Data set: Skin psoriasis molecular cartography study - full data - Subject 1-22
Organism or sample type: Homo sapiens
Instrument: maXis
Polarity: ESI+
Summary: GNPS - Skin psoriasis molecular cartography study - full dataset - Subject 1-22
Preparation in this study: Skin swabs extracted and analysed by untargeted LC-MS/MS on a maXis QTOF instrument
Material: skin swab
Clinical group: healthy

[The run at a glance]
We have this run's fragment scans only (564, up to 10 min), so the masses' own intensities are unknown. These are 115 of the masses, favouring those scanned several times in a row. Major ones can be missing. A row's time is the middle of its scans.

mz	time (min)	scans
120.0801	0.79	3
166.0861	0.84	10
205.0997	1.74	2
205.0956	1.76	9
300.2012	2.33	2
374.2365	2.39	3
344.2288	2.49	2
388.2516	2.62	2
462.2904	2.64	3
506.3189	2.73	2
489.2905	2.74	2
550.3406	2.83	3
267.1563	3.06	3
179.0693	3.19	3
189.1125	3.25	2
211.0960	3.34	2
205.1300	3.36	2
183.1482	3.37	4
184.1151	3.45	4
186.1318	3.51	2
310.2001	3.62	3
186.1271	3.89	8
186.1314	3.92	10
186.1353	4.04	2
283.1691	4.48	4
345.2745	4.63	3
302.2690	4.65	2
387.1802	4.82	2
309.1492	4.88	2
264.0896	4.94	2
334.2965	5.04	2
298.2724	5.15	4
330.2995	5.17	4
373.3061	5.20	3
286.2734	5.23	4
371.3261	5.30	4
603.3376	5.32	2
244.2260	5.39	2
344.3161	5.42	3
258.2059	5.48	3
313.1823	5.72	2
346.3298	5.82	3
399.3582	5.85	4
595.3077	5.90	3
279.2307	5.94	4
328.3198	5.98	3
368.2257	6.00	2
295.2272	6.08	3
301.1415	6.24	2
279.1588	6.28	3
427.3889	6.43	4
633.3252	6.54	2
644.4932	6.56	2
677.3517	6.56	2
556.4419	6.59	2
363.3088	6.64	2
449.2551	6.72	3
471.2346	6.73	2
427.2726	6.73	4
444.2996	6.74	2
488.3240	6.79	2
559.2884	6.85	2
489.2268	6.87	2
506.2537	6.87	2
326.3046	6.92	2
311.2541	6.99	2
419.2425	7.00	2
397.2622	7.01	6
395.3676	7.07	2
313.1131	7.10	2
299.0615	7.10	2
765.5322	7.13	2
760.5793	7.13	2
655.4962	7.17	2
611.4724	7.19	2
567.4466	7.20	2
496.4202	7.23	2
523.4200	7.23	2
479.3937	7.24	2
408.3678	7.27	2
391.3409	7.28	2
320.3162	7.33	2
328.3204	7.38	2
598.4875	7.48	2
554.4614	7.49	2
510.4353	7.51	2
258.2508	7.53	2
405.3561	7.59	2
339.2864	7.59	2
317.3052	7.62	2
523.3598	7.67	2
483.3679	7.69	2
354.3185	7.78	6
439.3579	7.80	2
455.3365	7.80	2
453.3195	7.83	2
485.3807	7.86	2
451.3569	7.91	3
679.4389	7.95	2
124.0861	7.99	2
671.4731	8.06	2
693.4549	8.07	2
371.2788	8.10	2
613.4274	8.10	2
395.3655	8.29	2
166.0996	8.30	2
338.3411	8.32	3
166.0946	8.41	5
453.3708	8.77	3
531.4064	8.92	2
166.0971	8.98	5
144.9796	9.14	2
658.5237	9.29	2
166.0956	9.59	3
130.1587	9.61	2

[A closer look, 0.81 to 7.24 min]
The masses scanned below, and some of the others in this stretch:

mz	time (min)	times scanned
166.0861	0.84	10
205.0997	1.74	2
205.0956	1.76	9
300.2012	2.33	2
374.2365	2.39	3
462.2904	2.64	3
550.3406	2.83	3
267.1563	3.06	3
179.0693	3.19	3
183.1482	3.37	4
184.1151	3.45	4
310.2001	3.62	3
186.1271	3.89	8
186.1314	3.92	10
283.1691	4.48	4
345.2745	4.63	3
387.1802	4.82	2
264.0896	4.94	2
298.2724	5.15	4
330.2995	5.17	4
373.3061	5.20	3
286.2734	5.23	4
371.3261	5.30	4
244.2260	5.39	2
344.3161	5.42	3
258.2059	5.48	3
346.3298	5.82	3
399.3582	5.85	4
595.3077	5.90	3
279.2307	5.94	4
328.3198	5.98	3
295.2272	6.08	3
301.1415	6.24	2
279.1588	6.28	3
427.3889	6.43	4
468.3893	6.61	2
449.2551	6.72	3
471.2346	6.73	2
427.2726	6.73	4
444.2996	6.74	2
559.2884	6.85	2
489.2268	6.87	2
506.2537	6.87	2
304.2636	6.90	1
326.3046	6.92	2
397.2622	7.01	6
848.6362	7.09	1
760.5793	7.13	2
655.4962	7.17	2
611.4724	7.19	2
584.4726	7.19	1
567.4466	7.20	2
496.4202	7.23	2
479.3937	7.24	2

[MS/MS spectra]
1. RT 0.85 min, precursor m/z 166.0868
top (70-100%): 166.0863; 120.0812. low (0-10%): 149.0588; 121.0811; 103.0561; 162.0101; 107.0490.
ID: Phenylalanine, NC(Cc1ccccc1)C(=O)O; C9H11NO2, [M+H]+. No standard was run.
Assigned peaks:
- 120.0812: C8H10N+ phenylalanine immonium
- 149.0588: C9H9O2+
- 166.0863: C9H12NO2+ precursor
Chance of each structure for C9H11NO2 [M+H]+:
- Phenylalanine, NC(Cc1ccccc1)C(=O)O, p=0.93
- not listed, p=0.07

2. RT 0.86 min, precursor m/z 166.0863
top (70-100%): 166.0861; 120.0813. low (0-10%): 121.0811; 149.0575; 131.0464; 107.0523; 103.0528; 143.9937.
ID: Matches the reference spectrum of Phenylalanine. Formula C9H11NO2, ion [M+H]+, structure NC(Cc1ccccc1)C(=O)O.
Assigned peaks:
- 120.0813: C8H10N+
- 166.0861: C9H12NO2+ precursor

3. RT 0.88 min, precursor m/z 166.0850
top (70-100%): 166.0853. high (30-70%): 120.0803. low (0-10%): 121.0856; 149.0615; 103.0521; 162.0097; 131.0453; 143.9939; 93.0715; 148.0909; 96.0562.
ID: Precursor ion composition C9H12NO2+; no structure assigned.
Assigned peaks:
- 120.0803: C8H10N+
- 166.0853: C9H12NO2+ precursor

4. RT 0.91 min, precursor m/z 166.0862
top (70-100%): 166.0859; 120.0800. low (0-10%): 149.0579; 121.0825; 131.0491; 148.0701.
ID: Phenylalanine, NC(Cc1ccccc1)C(=O)O; C9H11NO2, [M+H]+. No standard was run.
Assigned peaks:
- 120.0800: C8H10N+ phenylalanine immonium
- 166.0859: C9H12NO2+ precursor
Chance of each structure for C9H11NO2 [M+H]+:
- Phenylalanine, NC(Cc1ccccc1)C(=O)O, p=0.93
- not listed, p=0.07

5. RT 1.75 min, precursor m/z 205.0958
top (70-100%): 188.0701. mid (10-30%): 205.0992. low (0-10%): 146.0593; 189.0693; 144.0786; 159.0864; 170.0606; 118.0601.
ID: Tryptophan, C11H12N2O2, [M+H]+, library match (level 2). SMILES NC(Cc1c[nH]c2ccccc12)C(=O)O The isomer O=C(O)CNCc1c[nH]c2ccccc12 fits about as well.
Assigned peaks:
- 146.0593: C9H8NO+
- 170.0606: C11H8NO+
- 188.0701: C11H10NO2+
- 205.0992: C11H13N2O2+ precursor

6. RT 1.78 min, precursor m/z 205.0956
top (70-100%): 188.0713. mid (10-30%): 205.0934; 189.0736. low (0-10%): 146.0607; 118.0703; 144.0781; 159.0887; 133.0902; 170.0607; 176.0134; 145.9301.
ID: C11H12N2O2, seen as [M+H]+. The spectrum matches Tryptophan, c12ccccc1c(CC(N)C(=O)O)c[nH]2 (MSI level 2). Alternative with the same formula: O=C(O)CNCc1c[nH]c2ccccc12.
Assigned peaks:
- 146.0607: C9H8NO+
- 170.0607: C11H8NO+
- 188.0713: C11H10NO2+

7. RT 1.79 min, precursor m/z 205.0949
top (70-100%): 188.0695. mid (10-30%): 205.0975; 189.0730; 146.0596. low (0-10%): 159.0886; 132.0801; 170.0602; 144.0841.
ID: Tryptophan, NC(Cc1c[nH]c2ccccc12)C(=O)O; C11H12N2O2, [M+H]+. No standard was run.
Assigned peaks:
- 146.0596: C9H8NO+
- 188.0695: C11H10NO2+
- 205.0975: C11H13N2O2+ precursor
Chance of each structure for C11H12N2O2 [M+H]+:
- Tryptophan, NC(Cc1c[nH]c2ccccc12)C(=O)O, p=0.92
- not listed, p=0.08

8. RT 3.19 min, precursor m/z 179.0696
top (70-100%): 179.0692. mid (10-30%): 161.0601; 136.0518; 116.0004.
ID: Likely formula C10H10O3 ([M+H]+, ion C10H11O3+).
Assigned peaks:
- 136.0518: C8H8O2+•
- 161.0601: C10H9O2+
- 179.0692: C10H11O3+ precursor
Chance of each structure for C10H10O3 [M+H]+:
- 1-pyrano[3,2-b]pyran-3-ylethanol, CC(O)C1=COC2=CC=COC2=C1, p=0.17
- 5-hydroxy-3-methyl-7,8-dihydrochromen-4-one, Cc1coc2c(c1=O)C(O)=CCC2, p=0.03
- not listed, p=0.80

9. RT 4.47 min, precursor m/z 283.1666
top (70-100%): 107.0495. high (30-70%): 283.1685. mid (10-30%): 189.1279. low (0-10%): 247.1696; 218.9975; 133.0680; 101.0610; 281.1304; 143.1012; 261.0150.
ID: The ion is C19H23O2+.
Assigned peaks:
- 107.0495: C7H7O+
- 189.1279: C13H17O+
- 283.1685: C19H23O2+ precursor
Chance of each structure for C19H24O3 [M+H-H2O]+:
- Centrolobol, Oc1ccc(CCCCC(O)CCc2ccc(O)cc2)cc1, p=0.10
- not listed, p=0.90

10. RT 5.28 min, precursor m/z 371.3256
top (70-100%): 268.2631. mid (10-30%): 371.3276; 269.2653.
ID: The ion is C21H43N2O3+.
Assigned peaks:
- 268.2631: C17H34NO+
- 371.3276: C21H43N2O3+ precursor

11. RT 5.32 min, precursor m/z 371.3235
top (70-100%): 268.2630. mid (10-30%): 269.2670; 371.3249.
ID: The ion is C21H43N2O3+.
Assigned peaks:
- 268.2630: C17H34NO+
- 371.3249: C21H43N2O3+ precursor

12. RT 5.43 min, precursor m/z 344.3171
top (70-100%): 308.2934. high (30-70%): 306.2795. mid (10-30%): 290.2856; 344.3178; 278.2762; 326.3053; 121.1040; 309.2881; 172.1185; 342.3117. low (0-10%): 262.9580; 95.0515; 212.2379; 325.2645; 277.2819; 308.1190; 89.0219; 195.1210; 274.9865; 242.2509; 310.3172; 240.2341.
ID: Likely formula C20H41NO3 ([M+H]+, ion C20H42NO3+).
Assigned peaks:
- 212.2379: C14H30N+
- 290.2856: C20H36N+
- 308.2934: C20H38NO+
- 326.3053: C20H40NO2+
- 344.3178: C20H42NO3+ precursor

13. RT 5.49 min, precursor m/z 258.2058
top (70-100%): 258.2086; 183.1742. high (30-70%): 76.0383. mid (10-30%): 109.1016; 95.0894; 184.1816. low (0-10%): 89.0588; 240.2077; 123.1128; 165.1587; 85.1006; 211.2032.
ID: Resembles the [M+H]+ spectrum of N-Undecanoylglycine (CCCCCCCCCCC(=O)NCC(=O)O, m/z 244.1907); the precursor differs by +CH2. So [M+H]+ of C14H27NO3. The link is tentative.
Assigned peaks:
- 76.0383: C2H6NO2+
- 85.1006: C6H13+
- 109.1016: C8H13+
- 183.1742: C12H23O+
- 258.2086: C14H28NO3+ precursor

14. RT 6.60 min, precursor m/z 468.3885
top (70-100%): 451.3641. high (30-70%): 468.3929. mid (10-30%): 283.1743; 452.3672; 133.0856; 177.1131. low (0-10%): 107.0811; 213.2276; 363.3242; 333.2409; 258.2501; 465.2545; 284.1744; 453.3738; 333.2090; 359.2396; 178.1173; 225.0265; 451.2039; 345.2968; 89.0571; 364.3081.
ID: The ion is C24H54NO7+. Another ion of the same compound would help confirm this.
Assigned peaks:
- 283.1743: C12H27O7+
- 451.3641: C24H51O7+
- 468.3929: C24H54NO7+ precursor

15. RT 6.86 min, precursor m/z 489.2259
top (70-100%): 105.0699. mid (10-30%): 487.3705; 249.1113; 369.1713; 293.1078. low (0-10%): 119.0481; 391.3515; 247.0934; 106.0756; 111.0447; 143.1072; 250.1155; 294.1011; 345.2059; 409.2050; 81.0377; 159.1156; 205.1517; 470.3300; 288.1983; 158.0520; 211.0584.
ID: The ion is C30H33O6+. Another ion of the same compound would help confirm this.
Assigned peaks:
- 105.0699: C8H9+
- 111.0447: C6H7O2+
- 119.0481: C8H7O+
- 143.1072: C8H15O2+
- 249.1113: C14H17O4+
- 369.1713: C22H25O5+

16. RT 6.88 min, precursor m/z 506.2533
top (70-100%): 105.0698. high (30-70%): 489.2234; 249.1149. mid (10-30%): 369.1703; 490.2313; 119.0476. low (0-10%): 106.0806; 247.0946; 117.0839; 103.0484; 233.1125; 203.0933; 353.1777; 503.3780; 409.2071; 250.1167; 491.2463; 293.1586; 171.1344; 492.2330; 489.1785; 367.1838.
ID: The ion is C30H36NO6+.
Assigned peaks:
- 105.0698: C8H9+
- 247.0946: C14H15O4+
- 249.1149: C17H15NO+•
- 369.1703: C22H25O5+
- 489.2234: C30H33O6+
- 490.2313: C30H34O6+•

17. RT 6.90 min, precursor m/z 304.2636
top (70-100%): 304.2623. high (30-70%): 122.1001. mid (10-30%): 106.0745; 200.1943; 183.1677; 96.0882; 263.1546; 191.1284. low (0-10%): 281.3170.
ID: The ion is C20H34NO+. Some main peaks are unassigned, so the spectrum may be mixed.

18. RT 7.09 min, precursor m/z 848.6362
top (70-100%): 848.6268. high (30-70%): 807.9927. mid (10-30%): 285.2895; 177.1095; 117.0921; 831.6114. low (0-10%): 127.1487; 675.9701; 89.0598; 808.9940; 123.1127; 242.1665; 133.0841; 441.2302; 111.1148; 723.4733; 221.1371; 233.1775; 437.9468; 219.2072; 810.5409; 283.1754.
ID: Mass differences fit NH3 to 831.6114. By mass alone: 127.1487 C9H19+, 117.0921 C6H13O2+, 89.0598 C4H9O2+. No confident formula. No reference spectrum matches.

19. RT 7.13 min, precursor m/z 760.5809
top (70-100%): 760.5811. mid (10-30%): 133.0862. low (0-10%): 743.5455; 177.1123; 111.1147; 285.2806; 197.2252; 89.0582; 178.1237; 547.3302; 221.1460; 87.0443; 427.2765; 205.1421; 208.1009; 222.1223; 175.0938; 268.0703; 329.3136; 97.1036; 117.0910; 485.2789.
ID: Best ion formula, uncertain: C38H82NO13+. This scan alone may not settle the call.
Assigned peaks:
- 87.0443: C4H7O2+
- 117.0910: C6H13O2+
- 133.0862: C6H13O3+
- 177.1123: C8H17O4+
- 178.1237: C11H16NO+
- 197.2252: C14H29+
- 205.1421: C10H21O4+
- 285.2806: C18H37O2+
- 547.3302: C24H51O13+
- 743.5455: C38H79O13+
- 760.5811: C38H82NO13+ precursor

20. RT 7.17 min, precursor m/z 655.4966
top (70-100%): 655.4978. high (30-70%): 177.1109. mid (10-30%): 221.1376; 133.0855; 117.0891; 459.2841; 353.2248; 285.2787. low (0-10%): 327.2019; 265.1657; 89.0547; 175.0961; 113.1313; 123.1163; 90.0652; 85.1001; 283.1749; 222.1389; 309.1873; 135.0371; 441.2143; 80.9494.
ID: Likely formula C34H70O11 ([M+H]+, ion C34H71O11+).

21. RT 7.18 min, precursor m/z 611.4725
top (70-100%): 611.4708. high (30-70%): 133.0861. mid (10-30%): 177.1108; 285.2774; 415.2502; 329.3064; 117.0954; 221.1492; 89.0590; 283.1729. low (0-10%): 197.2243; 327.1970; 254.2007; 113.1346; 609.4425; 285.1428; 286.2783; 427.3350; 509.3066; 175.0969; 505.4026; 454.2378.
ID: Likely formula C32H66O10 ([M+H]+, ion C32H67O10+).
Assigned peaks:
- 89.0590: C4H9O2+
- 133.0861: C6H13O3+
- 175.0969: C8H15O4+
- 177.1108: C8H17O4+
- 254.2007: C19H26+•
- 283.1729: C12H27O7+
- 285.2774: C18H37O2+
- 329.3064: C20H41O3+
- 415.2502: C18H39O10+
- 611.4708: C32H67O10+ precursor
Chance of each structure for C32H66O10 [M+H]+:
- CCCCCCCCCCCCCCOCCOCCOCCOCCOCCOCCOCCOCCOCCO, p=0.37
- CCCCCCCCCCCCOCCCCOCCOCCOCCOCCOCCOCCOCCOCCO, p=0.08
- CC(C)(C)OCCCCCCCCCCCCOCCOCCOCCOCCOCCOCCOCCOCCO, p=0.07
- CCCCCCCCCCCCOC(C)C(C)OCCOCCOCCOCCOCCOCCOCCOCCO, p=0.05
- CCCCCCCCCCCCOCC(CC)OCCOCCOCCOCCOCCOCCOCCOCCO, p=0.04
- not listed, p=0.39

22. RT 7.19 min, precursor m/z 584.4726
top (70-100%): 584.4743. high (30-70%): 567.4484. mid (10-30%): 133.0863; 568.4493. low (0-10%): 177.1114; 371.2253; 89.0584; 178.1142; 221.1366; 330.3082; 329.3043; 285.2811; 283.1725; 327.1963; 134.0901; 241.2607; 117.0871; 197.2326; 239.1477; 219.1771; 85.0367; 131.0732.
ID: [M+NH4]+ of C30H62O9; a weak lead is CCCCCCCCCCCCCCOCCOCCOCCOCCOCCOCCOCCOCCO or something close to it. This scan alone may not settle the call.
Assigned peaks:
- 89.0584: C4H9O2+
- 133.0863: C6H13O3+
- 177.1114: C8H17O4+
- 221.1366: C10H21O5+
- 371.2253: C16H35O9+
- 567.4484: C30H63O9+
- 584.4743: C30H66NO9+ precursor

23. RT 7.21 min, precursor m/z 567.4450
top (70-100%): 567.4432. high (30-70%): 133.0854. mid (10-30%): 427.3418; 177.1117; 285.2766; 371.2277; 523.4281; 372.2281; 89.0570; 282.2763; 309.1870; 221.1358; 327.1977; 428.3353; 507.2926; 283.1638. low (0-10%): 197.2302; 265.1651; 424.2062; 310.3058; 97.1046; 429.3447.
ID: Comes out with scan 22, and the two masses fit one molecule, C30H62O9, as [M+NH4]+ there and [M+H]+ here. The ion is then C30H63O9+.

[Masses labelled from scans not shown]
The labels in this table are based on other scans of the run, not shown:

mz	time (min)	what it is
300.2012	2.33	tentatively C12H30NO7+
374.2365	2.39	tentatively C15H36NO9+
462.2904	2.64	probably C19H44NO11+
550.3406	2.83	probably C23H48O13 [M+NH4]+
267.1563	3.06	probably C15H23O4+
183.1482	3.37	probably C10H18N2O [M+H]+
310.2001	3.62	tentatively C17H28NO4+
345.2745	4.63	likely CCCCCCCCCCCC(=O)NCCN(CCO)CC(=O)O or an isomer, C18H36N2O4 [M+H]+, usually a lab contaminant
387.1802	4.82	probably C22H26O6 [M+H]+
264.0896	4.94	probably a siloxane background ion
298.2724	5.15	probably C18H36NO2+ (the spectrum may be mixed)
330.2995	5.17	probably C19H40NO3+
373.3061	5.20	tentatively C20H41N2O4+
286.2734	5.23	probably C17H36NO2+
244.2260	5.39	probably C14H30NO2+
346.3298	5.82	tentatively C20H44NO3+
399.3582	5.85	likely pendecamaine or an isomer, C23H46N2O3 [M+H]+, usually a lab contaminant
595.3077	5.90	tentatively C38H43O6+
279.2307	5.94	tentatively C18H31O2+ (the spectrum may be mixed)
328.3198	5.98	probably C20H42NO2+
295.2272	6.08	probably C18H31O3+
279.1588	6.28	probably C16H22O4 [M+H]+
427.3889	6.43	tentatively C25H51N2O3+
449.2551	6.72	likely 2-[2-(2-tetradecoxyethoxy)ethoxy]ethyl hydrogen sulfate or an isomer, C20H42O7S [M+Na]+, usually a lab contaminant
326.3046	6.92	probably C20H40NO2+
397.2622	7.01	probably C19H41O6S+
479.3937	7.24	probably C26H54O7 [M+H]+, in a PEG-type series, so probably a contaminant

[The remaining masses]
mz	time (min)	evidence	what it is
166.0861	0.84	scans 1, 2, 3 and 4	Phenylalanine, C9H11NO2 [M+H]+
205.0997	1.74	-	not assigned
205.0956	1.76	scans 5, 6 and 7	putatively Tryptophan or an isomer, C11H12N2O2 [M+H]+
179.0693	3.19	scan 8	probably C10H10O3 [M+H]+
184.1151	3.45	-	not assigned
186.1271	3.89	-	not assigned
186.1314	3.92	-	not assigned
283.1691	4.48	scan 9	C19H23O2+
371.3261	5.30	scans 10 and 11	C21H43N2O3+
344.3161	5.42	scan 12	probably C20H41NO3 [M+H]+
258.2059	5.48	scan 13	probably C14H27NO3 [M+H]+
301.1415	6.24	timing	probably [M+Na]+ of the molecule that gives 279.1588 (C16H22O4)
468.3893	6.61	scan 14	probably C24H54NO7+, in a PEG-type series, so probably a contaminant
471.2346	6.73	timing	probably [M+2Na-H]+ of the molecule that gives 449.2551 (C20H42O7S), usually a lab contaminant
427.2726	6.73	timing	probably [M+H]+ of the molecule that gives 449.2551 (C20H42O7S), usually a lab contaminant
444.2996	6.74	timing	probably [M+NH4]+ of the molecule that gives 449.2551 (C20H42O7S), usually a lab contaminant
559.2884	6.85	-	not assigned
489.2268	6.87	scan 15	probably C30H33O6+
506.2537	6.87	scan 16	C30H36NO6+
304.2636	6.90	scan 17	probably C20H34NO+ (the spectrum may be mixed)
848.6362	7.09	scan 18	not assigned
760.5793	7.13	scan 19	tentatively C38H82NO13+
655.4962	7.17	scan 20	probably C34H70O11 [M+H]+, in a PEG-type series, so probably a contaminant
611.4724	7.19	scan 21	probably C32H66O10 [M+H]+, in a PEG-type series, so probably a contaminant
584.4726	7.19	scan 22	tentatively CCCCCCCCCCCCCCOCCOCCOCCOCCOCCOCCOCCOCCO or an isomer, C30H62O9 [M+NH4]+, usually a lab contaminant
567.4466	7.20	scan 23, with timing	probably [M+H]+ of the molecule that gives 584.4726 (tentatively CCCCCCCCCCCCCCOCCOCCOCCOCCOCCOCCOCCOCCO or an isomer), usually a lab contaminant
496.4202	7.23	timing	probably [M+NH4]+ of the molecule that gives 479.3937 (C26H54O7), in a PEG-type series, so probably a contaminant

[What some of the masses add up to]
- At 6.28 min, 2 masses probably come from one molecule, C16H22O4: 279.1588 [M+H]+ and 301.1415 [M+Na]+.
- At 6.72 min, 4 masses probably come from one molecule, likely 2-[2-(2-tetradecoxyethoxy)ethoxy]ethyl hydrogen sulfate or an isomer (C20H42O7S), usually a lab contaminant: 449.2551 [M+Na]+, 427.2726 [M+H]+, 444.2996 [M+NH4]+ and 471.2346 [M+2Na-H]+.
- At 7.19 min, 2 masses probably come from one molecule, tentatively CCCCCCCCCCCCCCOCCOCCOCCOCCOCCOCCOCCOCCO or an isomer (C30H62O9), usually a lab contaminant: 584.4726 [M+NH4]+ and 567.4466 [M+H]+.
- At 7.24 min, 2 masses probably come from one molecule, C26H54O7, in a PEG-type series, so probably a contaminant: 479.3937 [M+H]+ and 496.4202 [M+NH4]+.